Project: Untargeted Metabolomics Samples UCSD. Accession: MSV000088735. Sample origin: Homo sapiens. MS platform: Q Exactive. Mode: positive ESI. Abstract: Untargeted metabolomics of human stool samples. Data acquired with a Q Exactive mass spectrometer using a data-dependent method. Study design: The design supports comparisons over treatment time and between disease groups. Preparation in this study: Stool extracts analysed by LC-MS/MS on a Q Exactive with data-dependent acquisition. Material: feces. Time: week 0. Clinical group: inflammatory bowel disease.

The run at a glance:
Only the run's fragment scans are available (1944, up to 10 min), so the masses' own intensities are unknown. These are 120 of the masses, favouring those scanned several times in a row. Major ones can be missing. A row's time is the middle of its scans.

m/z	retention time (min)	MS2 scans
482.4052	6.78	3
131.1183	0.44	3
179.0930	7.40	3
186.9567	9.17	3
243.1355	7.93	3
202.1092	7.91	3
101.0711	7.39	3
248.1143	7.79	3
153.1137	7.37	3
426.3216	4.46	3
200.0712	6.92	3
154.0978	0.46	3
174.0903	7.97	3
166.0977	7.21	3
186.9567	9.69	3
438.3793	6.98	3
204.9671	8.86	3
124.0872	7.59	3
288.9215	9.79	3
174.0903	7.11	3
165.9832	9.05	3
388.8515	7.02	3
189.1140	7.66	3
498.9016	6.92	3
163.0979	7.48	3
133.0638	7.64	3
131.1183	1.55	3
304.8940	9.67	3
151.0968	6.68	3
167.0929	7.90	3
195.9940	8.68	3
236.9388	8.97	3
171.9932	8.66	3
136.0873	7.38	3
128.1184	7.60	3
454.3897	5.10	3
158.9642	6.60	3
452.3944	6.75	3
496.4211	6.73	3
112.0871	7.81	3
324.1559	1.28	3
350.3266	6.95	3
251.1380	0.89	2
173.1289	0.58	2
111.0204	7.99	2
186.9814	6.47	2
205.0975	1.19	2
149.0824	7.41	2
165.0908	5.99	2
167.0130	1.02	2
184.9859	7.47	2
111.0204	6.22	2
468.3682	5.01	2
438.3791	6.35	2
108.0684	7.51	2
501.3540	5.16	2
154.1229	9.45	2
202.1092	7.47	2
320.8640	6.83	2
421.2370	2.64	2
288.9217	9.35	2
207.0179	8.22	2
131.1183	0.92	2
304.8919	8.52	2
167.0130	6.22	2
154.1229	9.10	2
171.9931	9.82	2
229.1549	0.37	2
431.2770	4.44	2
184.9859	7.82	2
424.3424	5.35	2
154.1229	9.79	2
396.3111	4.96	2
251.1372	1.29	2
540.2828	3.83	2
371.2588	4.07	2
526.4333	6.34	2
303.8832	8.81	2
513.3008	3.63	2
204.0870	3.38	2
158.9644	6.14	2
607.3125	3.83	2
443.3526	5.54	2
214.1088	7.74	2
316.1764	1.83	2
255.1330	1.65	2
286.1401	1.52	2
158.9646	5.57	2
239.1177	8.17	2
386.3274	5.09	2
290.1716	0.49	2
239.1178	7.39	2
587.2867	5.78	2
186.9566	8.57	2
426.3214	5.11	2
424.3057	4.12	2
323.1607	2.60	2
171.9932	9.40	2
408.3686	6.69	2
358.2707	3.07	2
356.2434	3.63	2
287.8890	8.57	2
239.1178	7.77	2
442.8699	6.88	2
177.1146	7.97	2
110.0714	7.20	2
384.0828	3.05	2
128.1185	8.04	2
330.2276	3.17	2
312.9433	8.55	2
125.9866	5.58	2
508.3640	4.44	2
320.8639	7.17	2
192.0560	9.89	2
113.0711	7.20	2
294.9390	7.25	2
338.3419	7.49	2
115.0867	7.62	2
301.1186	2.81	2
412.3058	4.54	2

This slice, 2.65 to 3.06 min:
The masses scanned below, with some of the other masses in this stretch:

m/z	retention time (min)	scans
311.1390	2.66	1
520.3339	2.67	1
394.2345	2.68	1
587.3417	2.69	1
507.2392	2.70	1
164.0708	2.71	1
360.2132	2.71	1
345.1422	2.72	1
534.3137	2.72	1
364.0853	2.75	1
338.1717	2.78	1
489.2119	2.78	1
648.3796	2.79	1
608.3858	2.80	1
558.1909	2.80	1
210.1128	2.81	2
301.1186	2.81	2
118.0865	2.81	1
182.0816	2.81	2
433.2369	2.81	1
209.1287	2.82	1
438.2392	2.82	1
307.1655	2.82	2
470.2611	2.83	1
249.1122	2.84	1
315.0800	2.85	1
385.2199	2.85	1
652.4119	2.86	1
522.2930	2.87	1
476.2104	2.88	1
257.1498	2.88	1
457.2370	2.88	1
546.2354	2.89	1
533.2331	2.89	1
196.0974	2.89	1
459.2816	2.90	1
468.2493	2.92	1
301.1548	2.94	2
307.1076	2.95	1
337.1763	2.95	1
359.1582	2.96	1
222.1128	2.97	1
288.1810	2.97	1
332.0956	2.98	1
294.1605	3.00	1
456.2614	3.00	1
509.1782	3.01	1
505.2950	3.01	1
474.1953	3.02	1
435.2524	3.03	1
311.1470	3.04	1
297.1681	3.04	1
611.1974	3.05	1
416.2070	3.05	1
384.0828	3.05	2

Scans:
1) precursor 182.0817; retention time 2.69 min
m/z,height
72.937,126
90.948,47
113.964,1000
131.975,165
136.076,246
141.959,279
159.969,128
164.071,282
Best ion formula, uncertain: C9H12NO3+. Much of the strong signal is not assigned to this ion.

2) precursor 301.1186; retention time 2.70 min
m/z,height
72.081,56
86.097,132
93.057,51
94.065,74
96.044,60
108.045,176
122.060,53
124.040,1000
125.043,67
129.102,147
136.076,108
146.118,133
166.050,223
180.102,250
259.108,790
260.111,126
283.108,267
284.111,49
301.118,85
Composition C16H17N2O4+; not identified further.
Peak formulas, by exact mass:
  m/z 72.081 C4H10N+
  m/z 94.065 C6H8N+
  m/z 96.044 C5H6NO+
  m/z 108.045 C6H6NO+
  m/z 122.060 C7H8NO+
  m/z 124.040 C6H6NO2+
  m/z 136.076 C8H10NO+
  m/z 166.050 C8H8NO3+
  m/z 180.102 C10H14NO2+
  m/z 259.108 C14H15N2O3+ (C2H2O lost)
  m/z 283.108 C16H15N2O3+ (H2O lost)
  m/z 301.118 C16H17N2O4+ precursor

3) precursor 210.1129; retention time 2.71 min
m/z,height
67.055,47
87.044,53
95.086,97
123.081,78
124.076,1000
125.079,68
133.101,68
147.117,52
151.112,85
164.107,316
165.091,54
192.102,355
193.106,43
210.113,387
Ion C11H16NO3+, likely [M+H]+ of C11H15NO3; structure open.
Peak formulas, by exact mass:
  m/z 67.055 C5H7+
  m/z 87.044 C4H7O2+
  m/z 95.086 C7H11+
  m/z 123.081 C8H11O+ (C3H5NO2 lost)
  m/z 124.076 C7H10NO+ (C4H6O2 lost)
  m/z 133.101 C10H13+ (CH3NO3 lost)
  m/z 151.112 C10H15O+ (CHNO2 lost)
  m/z 164.107 C10H14NO+ (CH2O2 lost)
  m/z 165.091 C10H13O2+ (CH3NO lost)
  m/z 192.102 C11H14NO2+ (H2O lost)
  m/z 210.113 C11H16NO3+ precursor

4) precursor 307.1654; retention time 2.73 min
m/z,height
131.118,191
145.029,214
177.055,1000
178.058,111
[M+H]+, C16H22N2O4, COc1cc(C=CC(=O)NCCCCNC(C)=O)ccc1O, N-(4-acetamidobutyl)-3-(4-hydroxy-3-methoxyphenyl)prop-2-enamide [level 2].
Peak formulas, by exact mass:
  m/z 131.118 C6H15N2O+ (*NCCCCNC(C)=O)
  m/z 145.029 C9H5O2+
  m/z 177.055 C10H9O3+ feruloyl acylium

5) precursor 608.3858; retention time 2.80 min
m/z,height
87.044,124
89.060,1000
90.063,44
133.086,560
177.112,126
Formula C26H54O14, ion [M+NH4]+. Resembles HO-PEG13-OH (OCCOCCOCCOCCOCCOCCOCCOCCOCCOCCOCCOCCOCCO) but not peak for peak; possibly an isomer.
Peak formulas, by exact mass:
  m/z 87.044 C4H7O2+
  m/z 89.060 C4H9O2+
  m/z 133.086 C6H13O3+
  m/z 177.112 C8H17O4+

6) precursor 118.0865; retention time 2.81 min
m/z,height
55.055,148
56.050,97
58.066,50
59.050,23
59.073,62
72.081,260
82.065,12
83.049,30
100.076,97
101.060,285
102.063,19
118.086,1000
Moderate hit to 5-aminopentanoate, NCCCCC(=O)O; C5H11NO2 as [M+H]+. The formula is firmer than the structure. Ambiguous: 3-Amino-2,2-dimethylpropanoic acid (CC(C)(CN)C(=O)O) fits too.
Peak formulas, by exact mass:
  m/z 55.055 C4H7+ (CH5NO2 lost)
  m/z 56.050 C3H6N+ (C2H6O2 lost)
  m/z 58.066 C3H8N+ (C2H4O2 lost)
  m/z 59.050 C3H7O+ (C2H5NO lost)
  m/z 72.081 C4H10N+ (CH2O2 lost)
  m/z 82.065 C5H8N+ (2 H2O lost)
  m/z 83.049 C5H7O+ (H2O + NH3 lost)
  m/z 100.076 C5H10NO+ (H2O lost)
  m/z 101.060 C5H9O2+ (NH3 lost)
  m/z 118.086 C5H12NO2+ precursor

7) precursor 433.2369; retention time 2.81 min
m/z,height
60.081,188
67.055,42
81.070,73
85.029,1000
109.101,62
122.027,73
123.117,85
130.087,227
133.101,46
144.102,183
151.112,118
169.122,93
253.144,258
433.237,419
Ion C20H37N2O6S+, likely [M+H]+ of C20H36N2O6S; structure open.
Peak formulas, by exact mass:
  m/z 60.081 C3H10N+
  m/z 67.055 C5H7+
  m/z 81.070 C6H9+
  m/z 85.029 C4H5O2+
  m/z 109.101 C8H13+
  m/z 122.027 C3H8NO2S+
  m/z 123.117 C9H15+
  m/z 130.087 C6H12NO2+
  m/z 133.101 C10H13+
  m/z 144.102 C7H14NO2+
  m/z 151.112 C10H15O+
  m/z 169.122 C10H17O2+
  m/z 253.144 C14H21O4+
  m/z 433.237 C20H37N2O6S+ precursor
Structure candidates for C20H36N2O6S [M+H]+, most likely first:
  CCCCCC=CC(CC(=O)OC(CC(=O)[O-])C[N+](C)(C)C)SCC(N)C(=O)O (in silico): 14%
  CCCCCC=CC(CC(=O)OC(CCC(=O)[O-])[N+](C)(C)C)SCC(N)C(=O)O (in silico): 3%
  not listed: 83%

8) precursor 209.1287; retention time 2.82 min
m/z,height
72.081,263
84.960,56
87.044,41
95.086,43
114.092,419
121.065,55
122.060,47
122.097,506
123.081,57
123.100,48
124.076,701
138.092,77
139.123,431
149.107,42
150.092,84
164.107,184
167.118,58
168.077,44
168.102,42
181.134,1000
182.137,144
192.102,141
Composition C11H17N2O2+; not identified further.
Peak formulas, by exact mass:
  m/z 72.081 C4H10N+
  m/z 87.044 C4H7O2+
  m/z 95.086 C7H11+
  m/z 114.092 C6H12NO+ (C5H5NO lost)
  m/z 121.065 C8H9O+ (C3H8N2O lost)
  m/z 122.060 C7H8NO+ (C4H9NO lost)
  m/z 122.097 C8H12N+ (C3H5NO2 lost)
  m/z 123.081 C8H11O+ (C3H6N2O lost)
  m/z 124.076 C7H10NO+ (C4H7NO lost)
  m/z 138.092 C8H12NO+ (C3H5NO lost)
  m/z 139.123 C8H15N2+ (C3H2O2 lost)
  m/z 149.107 C9H13N2+ (C2H4O2 lost)
  m/z 150.092 C9H12NO+ (C2H5NO lost)
  m/z 164.107 C10H14NO+ (CH3NO lost)
  m/z 167.118 C9H15N2O+ (C2H2O lost)
  m/z 168.102 C9H14NO2+ (C2H3N lost)
  m/z 181.134 C10H17N2O+ (CO lost)
  m/z 192.102 C11H14NO2+ (NH3 lost)

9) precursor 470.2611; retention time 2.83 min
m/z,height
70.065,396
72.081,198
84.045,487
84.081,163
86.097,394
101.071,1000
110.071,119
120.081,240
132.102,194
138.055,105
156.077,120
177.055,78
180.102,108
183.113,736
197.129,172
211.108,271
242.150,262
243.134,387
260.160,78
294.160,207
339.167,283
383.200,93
Ion C21H36N5O7+, likely [M+H]+ of C21H35N5O7; structure open.
Peak formulas, by exact mass:
  m/z 70.065 C4H8N+
  m/z 72.081 C4H10N+
  m/z 84.045 C4H6NO+
  m/z 84.081 C5H10N+
  m/z 86.097 C5H12N+
  m/z 101.071 C4H9N2O+
  m/z 110.071 C5H8N3+
  m/z 120.081 C8H10N+
  m/z 132.102 C6H14NO2+
  m/z 138.055 C7H8NO2+
  m/z 156.077 C6H10N3O2+
  m/z 177.055 C10H9O3+
  m/z 180.102 C10H14NO2+
  m/z 183.113 C9H15N2O2+
  m/z 197.129 C10H17N2O2+
  m/z 211.108 C10H15N2O3+
  m/z 242.150 C11H20N3O3+
  m/z 243.134 C11H19N2O4+
  m/z 260.160 C11H22N3O4+
  m/z 294.160 C18H20N3O+
  m/z 339.167 C15H23N4O5+

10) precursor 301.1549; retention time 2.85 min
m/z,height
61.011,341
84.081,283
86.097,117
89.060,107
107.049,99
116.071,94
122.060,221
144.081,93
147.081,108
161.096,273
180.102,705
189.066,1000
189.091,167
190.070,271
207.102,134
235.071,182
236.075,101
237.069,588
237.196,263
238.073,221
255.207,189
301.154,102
Best ion formula, uncertain: C17H21N2O3+.
Peak formulas, by exact mass:
  m/z 84.081 C5H10N+
  m/z 86.097 C5H12N+
  m/z 107.049 C7H7O+
  m/z 116.071 C5H10NO2+
  m/z 122.060 C7H8NO+
  m/z 144.081 C10H10N+
  m/z 147.081 C10H11O+
  m/z 161.096 C11H13O+
  m/z 180.102 C10H14NO2+
  m/z 189.066 C10H9N2O2+
  m/z 189.091 C12H13O2+
  m/z 207.102 C12H15O3+ (C5H6N2 lost)
  m/z 301.154 C17H21N2O3+ precursor

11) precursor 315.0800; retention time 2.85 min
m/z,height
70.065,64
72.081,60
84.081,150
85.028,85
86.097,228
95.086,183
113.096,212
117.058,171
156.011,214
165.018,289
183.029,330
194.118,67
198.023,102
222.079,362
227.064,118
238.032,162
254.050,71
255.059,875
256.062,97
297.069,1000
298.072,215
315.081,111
Ion C16H15N2O3S+, likely [M+H]+ of C16H14N2O3S; structure open.
Peak formulas, by exact mass:
  m/z 70.065 C4H8N+
  m/z 85.028 C4H5O2+
  m/z 117.058 C8H7N+•
  m/z 156.011 C6H6NO2S+
  m/z 198.023 C8H8NO3S+
  m/z 222.079 C14H10N2O+•
  m/z 227.064 C13H11N2S+ (C3H4O3 lost)
  m/z 238.032 C14H8NOS+ (C2H7NO2 lost)
  m/z 255.059 C14H11N2OS+ (C2H4O2 lost)
  m/z 297.069 C16H13N2O2S+ (H2O lost)
  m/z 315.081 C16H15N2O3S+ precursor

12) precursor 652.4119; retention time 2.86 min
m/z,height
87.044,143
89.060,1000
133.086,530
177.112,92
C28H58O15, [M+NH4]+: HO-PEG14-OH or an isomer (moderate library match). C(COCCO)OCCOCCOCCOCCOCCOCCOCCOCCOCCOCCOCCOCCO.
Peak formulas, by exact mass:
  m/z 87.044 C4H7O2+
  m/z 89.060 C4H9O2+
  m/z 133.086 C6H13O3+
  m/z 177.112 C8H17O4+

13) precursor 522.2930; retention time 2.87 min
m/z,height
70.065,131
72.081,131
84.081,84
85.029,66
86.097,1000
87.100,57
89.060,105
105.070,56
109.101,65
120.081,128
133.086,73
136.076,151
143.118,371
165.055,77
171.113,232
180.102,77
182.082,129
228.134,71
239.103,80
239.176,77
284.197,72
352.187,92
Ion C25H40N5O7+, likely [M+H]+ of C25H39N5O7; structure open. Class: Polypeptides.
Peak formulas, by exact mass:
  m/z 70.065 C4H8N+
  m/z 72.081 C4H10N+
  m/z 84.081 C5H10N+
  m/z 85.029 C4H5O2+
  m/z 86.097 C5H12N+
  m/z 105.070 C8H9+
  m/z 109.101 C8H13+
  m/z 120.081 C8H10N+
  m/z 136.076 C8H10NO+
  m/z 143.118 C7H15N2O+
  m/z 165.055 C9H9O3+
  m/z 171.113 C8H15N2O2+
  m/z 180.102 C10H14NO2+
  m/z 182.082 C9H12NO3+
  m/z 228.134 C10H18N3O3+
  m/z 239.103 C11H15N2O4+
  m/z 239.176 C13H23N2O2+
  m/z 284.197 C14H26N3O3+
  m/z 352.187 C17H26N3O5+

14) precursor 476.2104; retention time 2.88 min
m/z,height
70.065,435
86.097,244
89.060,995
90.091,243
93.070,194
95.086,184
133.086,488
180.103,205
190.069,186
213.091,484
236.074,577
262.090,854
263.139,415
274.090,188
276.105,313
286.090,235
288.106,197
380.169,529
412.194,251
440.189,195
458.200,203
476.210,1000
Best ion formula, uncertain: C20H31N5NaO7+. The call may need more than this one scan.
Peak formulas, by exact mass:
  m/z 70.065 C4H8N+
  m/z 86.097 C5H12N+
  m/z 89.060 C4H9O2+
  m/z 90.091 C4H12NO+
  m/z 93.070 C7H9+
  m/z 95.086 C7H11+
  m/z 133.086 C6H13O3+
  m/z 180.103 C10H14NO2+
  m/z 190.069 C5H13NNaO5+
  m/z 213.091 C14H13O2+
  m/z 236.074 C6H15NNaO7+
  m/z 262.090 C8H17NNaO7+
  m/z 263.139 C14H19N2O3+
  m/z 274.090 C9H17NNaO7+
  m/z 276.105 C9H19NNaO7+
  m/z 286.090 C10H17NNaO7+
  m/z 288.106 C10H19NNaO7+
  m/z 458.200 C20H29N5NaO6+ (H2O lost)
  m/z 476.210 C20H31N5NaO7+ precursor

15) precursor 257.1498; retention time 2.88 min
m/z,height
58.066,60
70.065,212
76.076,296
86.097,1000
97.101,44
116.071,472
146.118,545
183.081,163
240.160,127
Best ion formula, uncertain: C12H21N2O4+.
Peak formulas, by exact mass:
  m/z 58.066 C3H8N+
  m/z 70.065 C4H8N+
  m/z 76.076 C3H10NO+
  m/z 86.097 C5H12N+
  m/z 97.101 C7H13+
  m/z 116.071 C5H10NO2+
  m/z 146.118 C7H16NO2+

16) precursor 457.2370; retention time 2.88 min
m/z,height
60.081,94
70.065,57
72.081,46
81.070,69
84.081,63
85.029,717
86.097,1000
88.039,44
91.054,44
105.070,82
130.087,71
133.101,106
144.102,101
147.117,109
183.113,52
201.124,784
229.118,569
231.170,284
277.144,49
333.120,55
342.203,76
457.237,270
Fragments with one fitting formula: 147.117 C11H15+, 144.102 C7H14NO2+, 133.101 C10H13+, 130.087 C6H12NO2+, 105.070 C8H9+, 86.097 C5H12N+, 85.029 C4H5O2+, 84.081 C5H10N+, 81.070 C6H9+, 70.065 C4H8N+, 60.081 C3H10N+. Commonly read as 86.097 (leucine or isoleucine immonium), 85.029 (the acylcarnitine marker), though other structures fit. Ranked ion formulas (unconfirmed): C22H37N2O6S+ 0.32.

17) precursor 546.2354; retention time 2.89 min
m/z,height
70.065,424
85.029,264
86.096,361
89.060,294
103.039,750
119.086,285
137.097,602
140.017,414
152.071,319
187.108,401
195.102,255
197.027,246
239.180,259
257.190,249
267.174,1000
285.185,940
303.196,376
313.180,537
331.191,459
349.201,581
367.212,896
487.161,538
Precursor loses C3H9N to 487.161. Fragments with one fitting formula: 152.071 C8H10NO2+, 137.097 C9H13O+, 119.086 C9H11+, 103.039 C4H7O3+, 89.060 C4H9O2+, 86.096 C5H12N+, 85.029 C4H5O2+, 70.065 C4H8N+. Commonly read as 89.060 (polyethylene glycol unit), 86.096 (leucine or isoleucine immonium), 70.065 (proline immonium), though other structures fit. Ranked ion formulas (unconfirmed): C28H36NO10+ 0.36.

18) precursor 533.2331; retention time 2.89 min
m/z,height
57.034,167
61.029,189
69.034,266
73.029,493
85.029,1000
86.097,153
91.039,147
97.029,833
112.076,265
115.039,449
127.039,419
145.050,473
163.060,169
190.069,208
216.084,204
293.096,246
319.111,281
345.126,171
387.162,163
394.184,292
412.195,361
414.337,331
Fragments with one fitting formula: 145.050 C6H9O4+, 127.039 C6H7O3+, 115.039 C5H7O3+, 112.076 C6H10NO+, 97.029 C5H5O2+, 91.039 C3H7O3+, 86.097 C5H12N+, 85.029 C4H5O2+, 73.029 C3H5O2+, 69.034 C4H5O+, 61.029 C2H5O2+, 57.034 C3H5O+. Commonly read as 86.097 (leucine or isoleucine immonium), though other structures fit. Ranked ion formulas (unconfirmed): C27H37N2O7S+ 0.14.

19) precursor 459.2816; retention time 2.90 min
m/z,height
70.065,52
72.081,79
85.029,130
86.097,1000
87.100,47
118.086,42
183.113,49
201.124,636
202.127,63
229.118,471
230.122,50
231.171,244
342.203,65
Ion C21H39N4O7+, likely [M+H]+ of C21H38N4O7; structure open.
Peak formulas, by exact mass:
  m/z 70.065 C4H8N+
  m/z 72.081 C4H10N+
  m/z 85.029 C4H5O2+
  m/z 86.097 C5H12N+
  m/z 118.086 C5H12NO2+
  m/z 183.113 C9H15N2O2+
  m/z 201.124 C9H17N2O3+
  m/z 229.118 C10H17N2O4+
  m/z 231.171 C11H23N2O3+
  m/z 342.203 C16H28N3O5+
Structure candidates for C21H38N4O7 [M+H]+, most likely first:
  CC(C)CC(NC(=O)C(NC(=O)C(N)CCC(=O)O)C(C)C)C(=O)NC(C(=O)O)C(C)C (in silico): 16%
  not listed: 84%

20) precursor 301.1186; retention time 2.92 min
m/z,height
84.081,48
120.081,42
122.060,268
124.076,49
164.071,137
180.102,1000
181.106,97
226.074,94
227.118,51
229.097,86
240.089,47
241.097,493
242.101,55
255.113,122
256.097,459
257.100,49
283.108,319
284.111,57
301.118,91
Composition C16H17N2O4+; not identified further.
Peak formulas, by exact mass:
  m/z 84.081 C5H10N+
  m/z 120.081 C8H10N+
  m/z 122.060 C7H8NO+
  m/z 124.076 C7H10NO+
  m/z 164.071 C9H10NO2+
  m/z 180.102 C10H14NO2+
  m/z 227.118 C14H15N2O+ (C2H2O3 lost)
  m/z 229.097 C13H13N2O2+ (C3H4O2 lost)
  m/z 241.097 C14H13N2O2+ (C2H4O2 lost)
  m/z 255.113 C15H15N2O2+ (CH2O2 lost)
  m/z 256.097 C15H14NO3+ (CH3NO lost)
  m/z 283.108 C16H15N2O3+ (H2O lost)
  m/z 301.118 C16H17N2O4+ precursor

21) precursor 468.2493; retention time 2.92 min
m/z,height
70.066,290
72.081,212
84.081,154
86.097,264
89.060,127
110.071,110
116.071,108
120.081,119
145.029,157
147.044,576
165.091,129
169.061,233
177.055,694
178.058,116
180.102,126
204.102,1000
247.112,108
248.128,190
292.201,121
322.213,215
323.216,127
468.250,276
[M+H]+ of C26H33N3O5; a weak lead is COc1cc(C=CC(=O)NCCCCNCCCNC(=O)C=Cc2ccc(O)cc2)ccc1O or something close to it.
Peak formulas, by exact mass:
  m/z 70.066 C4H8N+
  m/z 72.081 C4H10N+
  m/z 84.081 C5H10N+
  m/z 86.097 C5H12N+
  m/z 110.071 C5H8N3+
  m/z 116.071 C5H10NO2+
  m/z 120.081 C8H10N+
  m/z 145.029 C9H5O2+
  m/z 147.044 C9H7O2+
  m/z 165.091 C10H13O2+
  m/z 169.061 C7H9N2O3+
  m/z 177.055 C10H9O3+
  m/z 180.102 C10H14NO2+
  m/z 204.102 C12H14NO2+
  m/z 247.112 C18H15O+
  m/z 248.128 C14H18NO3+
  m/z 292.201 C16H26N3O2+
  m/z 322.213 C17H28N3O3+
  m/z 468.250 C26H34N3O5+ precursor
Structure candidates for C26H33N3O5 [M+H]+, most likely first:
  COc1cc(C=CC(=O)NCCCCNCCCNC(=O)C=Cc2ccc(O)cc2)ccc1O: 30%
  COc1cc(C=CC(=O)NCCCCN(CCCN)C(=O)C=Cc2ccc(O)cc2)ccc1O: 14%
  COc1cc(C=CC(=O)N(CCCCN)CCCNC(=O)C=Cc2ccc(O)cc2)ccc1O: 13%
  COc1cc(C=CC(=O)NCCCN(CCCCN)C(=O)C=Cc2ccc(O)cc2)ccc1O: 5%
  COc1cc(C=CC(=O)N(CCCN)CCCCNC(=O)C=Cc2ccc(O)cc2)ccc1O: 4%
  not listed: 34%

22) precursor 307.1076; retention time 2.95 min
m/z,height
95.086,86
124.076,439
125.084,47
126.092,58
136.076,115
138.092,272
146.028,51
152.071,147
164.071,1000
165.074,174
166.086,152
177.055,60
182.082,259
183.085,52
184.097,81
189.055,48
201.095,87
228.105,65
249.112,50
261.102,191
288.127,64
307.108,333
Best ion formula, uncertain: C18H15N2O3+.
Peak formulas, by exact mass:
  m/z 136.076 C8H10NO+
  m/z 152.071 C8H10NO2+
  m/z 164.071 C9H10NO2+
  m/z 177.055 C10H9O3+
  m/z 189.055 C11H9O3+
  m/z 261.102 C17H13N2O+ (CH2O2 lost)
  m/z 307.108 C18H15N2O3+ precursor

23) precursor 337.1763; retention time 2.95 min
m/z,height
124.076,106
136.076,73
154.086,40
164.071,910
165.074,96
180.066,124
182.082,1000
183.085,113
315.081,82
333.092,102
Ion C17H25N2O5+, likely [M+H]+ of C17H24N2O5; structure open. This scan alone may not settle the call.
Peak formulas, by exact mass:
  m/z 124.076 C7H10NO+
  m/z 136.076 C8H10NO+
  m/z 154.086 C8H12NO2+
  m/z 164.071 C9H10NO2+
  m/z 180.066 C9H10NO3+
  m/z 182.082 C9H12NO3+

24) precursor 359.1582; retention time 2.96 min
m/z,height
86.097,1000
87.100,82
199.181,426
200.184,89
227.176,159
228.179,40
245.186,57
Appears at about the same time as scan 23, and the two masses fit one molecule, C17H24N2O5, as [M+H]+ there and [M+Na]+ here. The ion is then C17H24N2NaO5+.
Peak formulas, by exact mass:
  m/z 86.097 C5H12N+

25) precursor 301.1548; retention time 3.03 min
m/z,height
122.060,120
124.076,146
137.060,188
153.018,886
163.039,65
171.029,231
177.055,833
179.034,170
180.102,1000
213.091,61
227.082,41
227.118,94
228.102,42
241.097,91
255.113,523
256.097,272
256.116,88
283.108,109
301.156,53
Best ion formula, uncertain: C17H21N2O3+.
Peak formulas, by exact mass:
  m/z 122.060 C7H8NO+
  m/z 124.076 C7H10NO+
  m/z 137.060 C8H9O2+
  m/z 163.039 C9H7O3+
  m/z 177.055 C10H9O3+
  m/z 180.102 C10H14NO2+
  m/z 213.091 C14H13O2+ (C3H8N2O lost)
  m/z 227.082 C13H11N2O2+ (C4H10O lost)
  m/z 227.118 C14H15N2O+ (C3H6O2 lost)
  m/z 228.102 C14H14NO2+ (C3H7NO lost)
  m/z 241.097 C14H13N2O2+ (C3H8O lost)
  m/z 255.113 C15H15N2O2+ (C2H6O lost)
  m/z 256.097 C15H14NO3+ (C2H7N lost)
  m/z 301.156 C17H21N2O3+ precursor

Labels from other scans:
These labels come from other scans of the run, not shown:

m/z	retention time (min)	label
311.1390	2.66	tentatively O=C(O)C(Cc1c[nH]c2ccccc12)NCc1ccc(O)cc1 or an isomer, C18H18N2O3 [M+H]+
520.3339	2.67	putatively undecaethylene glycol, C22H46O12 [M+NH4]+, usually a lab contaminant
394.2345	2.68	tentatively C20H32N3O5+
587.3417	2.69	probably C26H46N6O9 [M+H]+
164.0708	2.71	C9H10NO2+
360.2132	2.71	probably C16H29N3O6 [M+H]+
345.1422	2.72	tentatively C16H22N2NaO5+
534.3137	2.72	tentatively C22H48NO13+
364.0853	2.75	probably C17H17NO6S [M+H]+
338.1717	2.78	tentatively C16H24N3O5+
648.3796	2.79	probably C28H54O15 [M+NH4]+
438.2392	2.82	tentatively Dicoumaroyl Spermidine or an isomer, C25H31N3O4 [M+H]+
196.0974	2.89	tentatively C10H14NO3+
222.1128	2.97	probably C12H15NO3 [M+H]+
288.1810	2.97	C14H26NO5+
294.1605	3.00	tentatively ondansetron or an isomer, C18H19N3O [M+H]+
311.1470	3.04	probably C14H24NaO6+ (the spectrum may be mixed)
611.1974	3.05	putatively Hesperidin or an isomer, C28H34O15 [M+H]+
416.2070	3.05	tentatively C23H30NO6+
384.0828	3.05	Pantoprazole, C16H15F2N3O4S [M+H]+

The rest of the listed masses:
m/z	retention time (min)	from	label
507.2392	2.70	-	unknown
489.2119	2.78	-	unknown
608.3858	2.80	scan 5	tentatively HO-PEG13-OH or an isomer, C26H54O14 [M+NH4]+, usually a lab contaminant
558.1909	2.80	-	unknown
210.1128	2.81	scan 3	probably C11H15NO3 [M+H]+
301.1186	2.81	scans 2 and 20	C16H17N2O4+
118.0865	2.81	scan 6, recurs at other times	tentatively 5-aminopentanoate or an isomer, C5H11NO2 [M+H]+ (perhaps background, or a peak's tail)
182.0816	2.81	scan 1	tentatively C9H12NO3+ (the spectrum may be mixed)
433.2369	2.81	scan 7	probably C20H36N2O6S [M+H]+
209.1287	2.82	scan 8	C11H17N2O2+
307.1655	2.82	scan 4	putatively N-(4-acetamidobutyl)-3-(4-hydroxy-3-methoxyphenyl)prop-2-enamide, C16H22N2O4 [M+H]+
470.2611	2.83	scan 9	probably C21H35N5O7 [M+H]+
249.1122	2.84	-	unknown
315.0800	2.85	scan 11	probably C16H14N2O3S [M+H]+
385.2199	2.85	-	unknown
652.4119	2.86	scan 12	tentatively HO-PEG14-OH or an isomer, C28H58O15 [M+NH4]+, usually a lab contaminant
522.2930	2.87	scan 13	probably C25H39N5O7 [M+H]+
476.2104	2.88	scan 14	tentatively C20H31N5NaO7+
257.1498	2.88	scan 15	tentatively C12H21N2O4+
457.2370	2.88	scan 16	unknown
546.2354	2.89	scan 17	unknown
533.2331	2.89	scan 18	unknown
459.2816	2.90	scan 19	probably C21H38N4O7 [M+H]+
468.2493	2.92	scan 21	tentatively COc1cc(C=CC(=O)NCCCCNCCCNC(=O)C=Cc2ccc(O)cc2)ccc1O or an isomer, C26H33N3O5 [M+H]+
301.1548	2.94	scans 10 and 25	tentatively C17H21N2O3+
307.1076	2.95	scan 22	tentatively C18H15N2O3+
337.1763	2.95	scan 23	probably C17H24N2O5 [M+H]+
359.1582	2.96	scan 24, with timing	probably [M+Na]+ of the molecule that gives 337.1763 (C17H24N2O5)
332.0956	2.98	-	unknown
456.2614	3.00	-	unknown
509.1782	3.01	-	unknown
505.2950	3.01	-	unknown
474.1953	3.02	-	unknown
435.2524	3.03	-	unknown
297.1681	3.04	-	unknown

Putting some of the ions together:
- At 2.95 min, 2 masses probably come from one molecule, C17H24N2O5: 337.1763 [M+H]+ and 359.1582 [M+Na]+.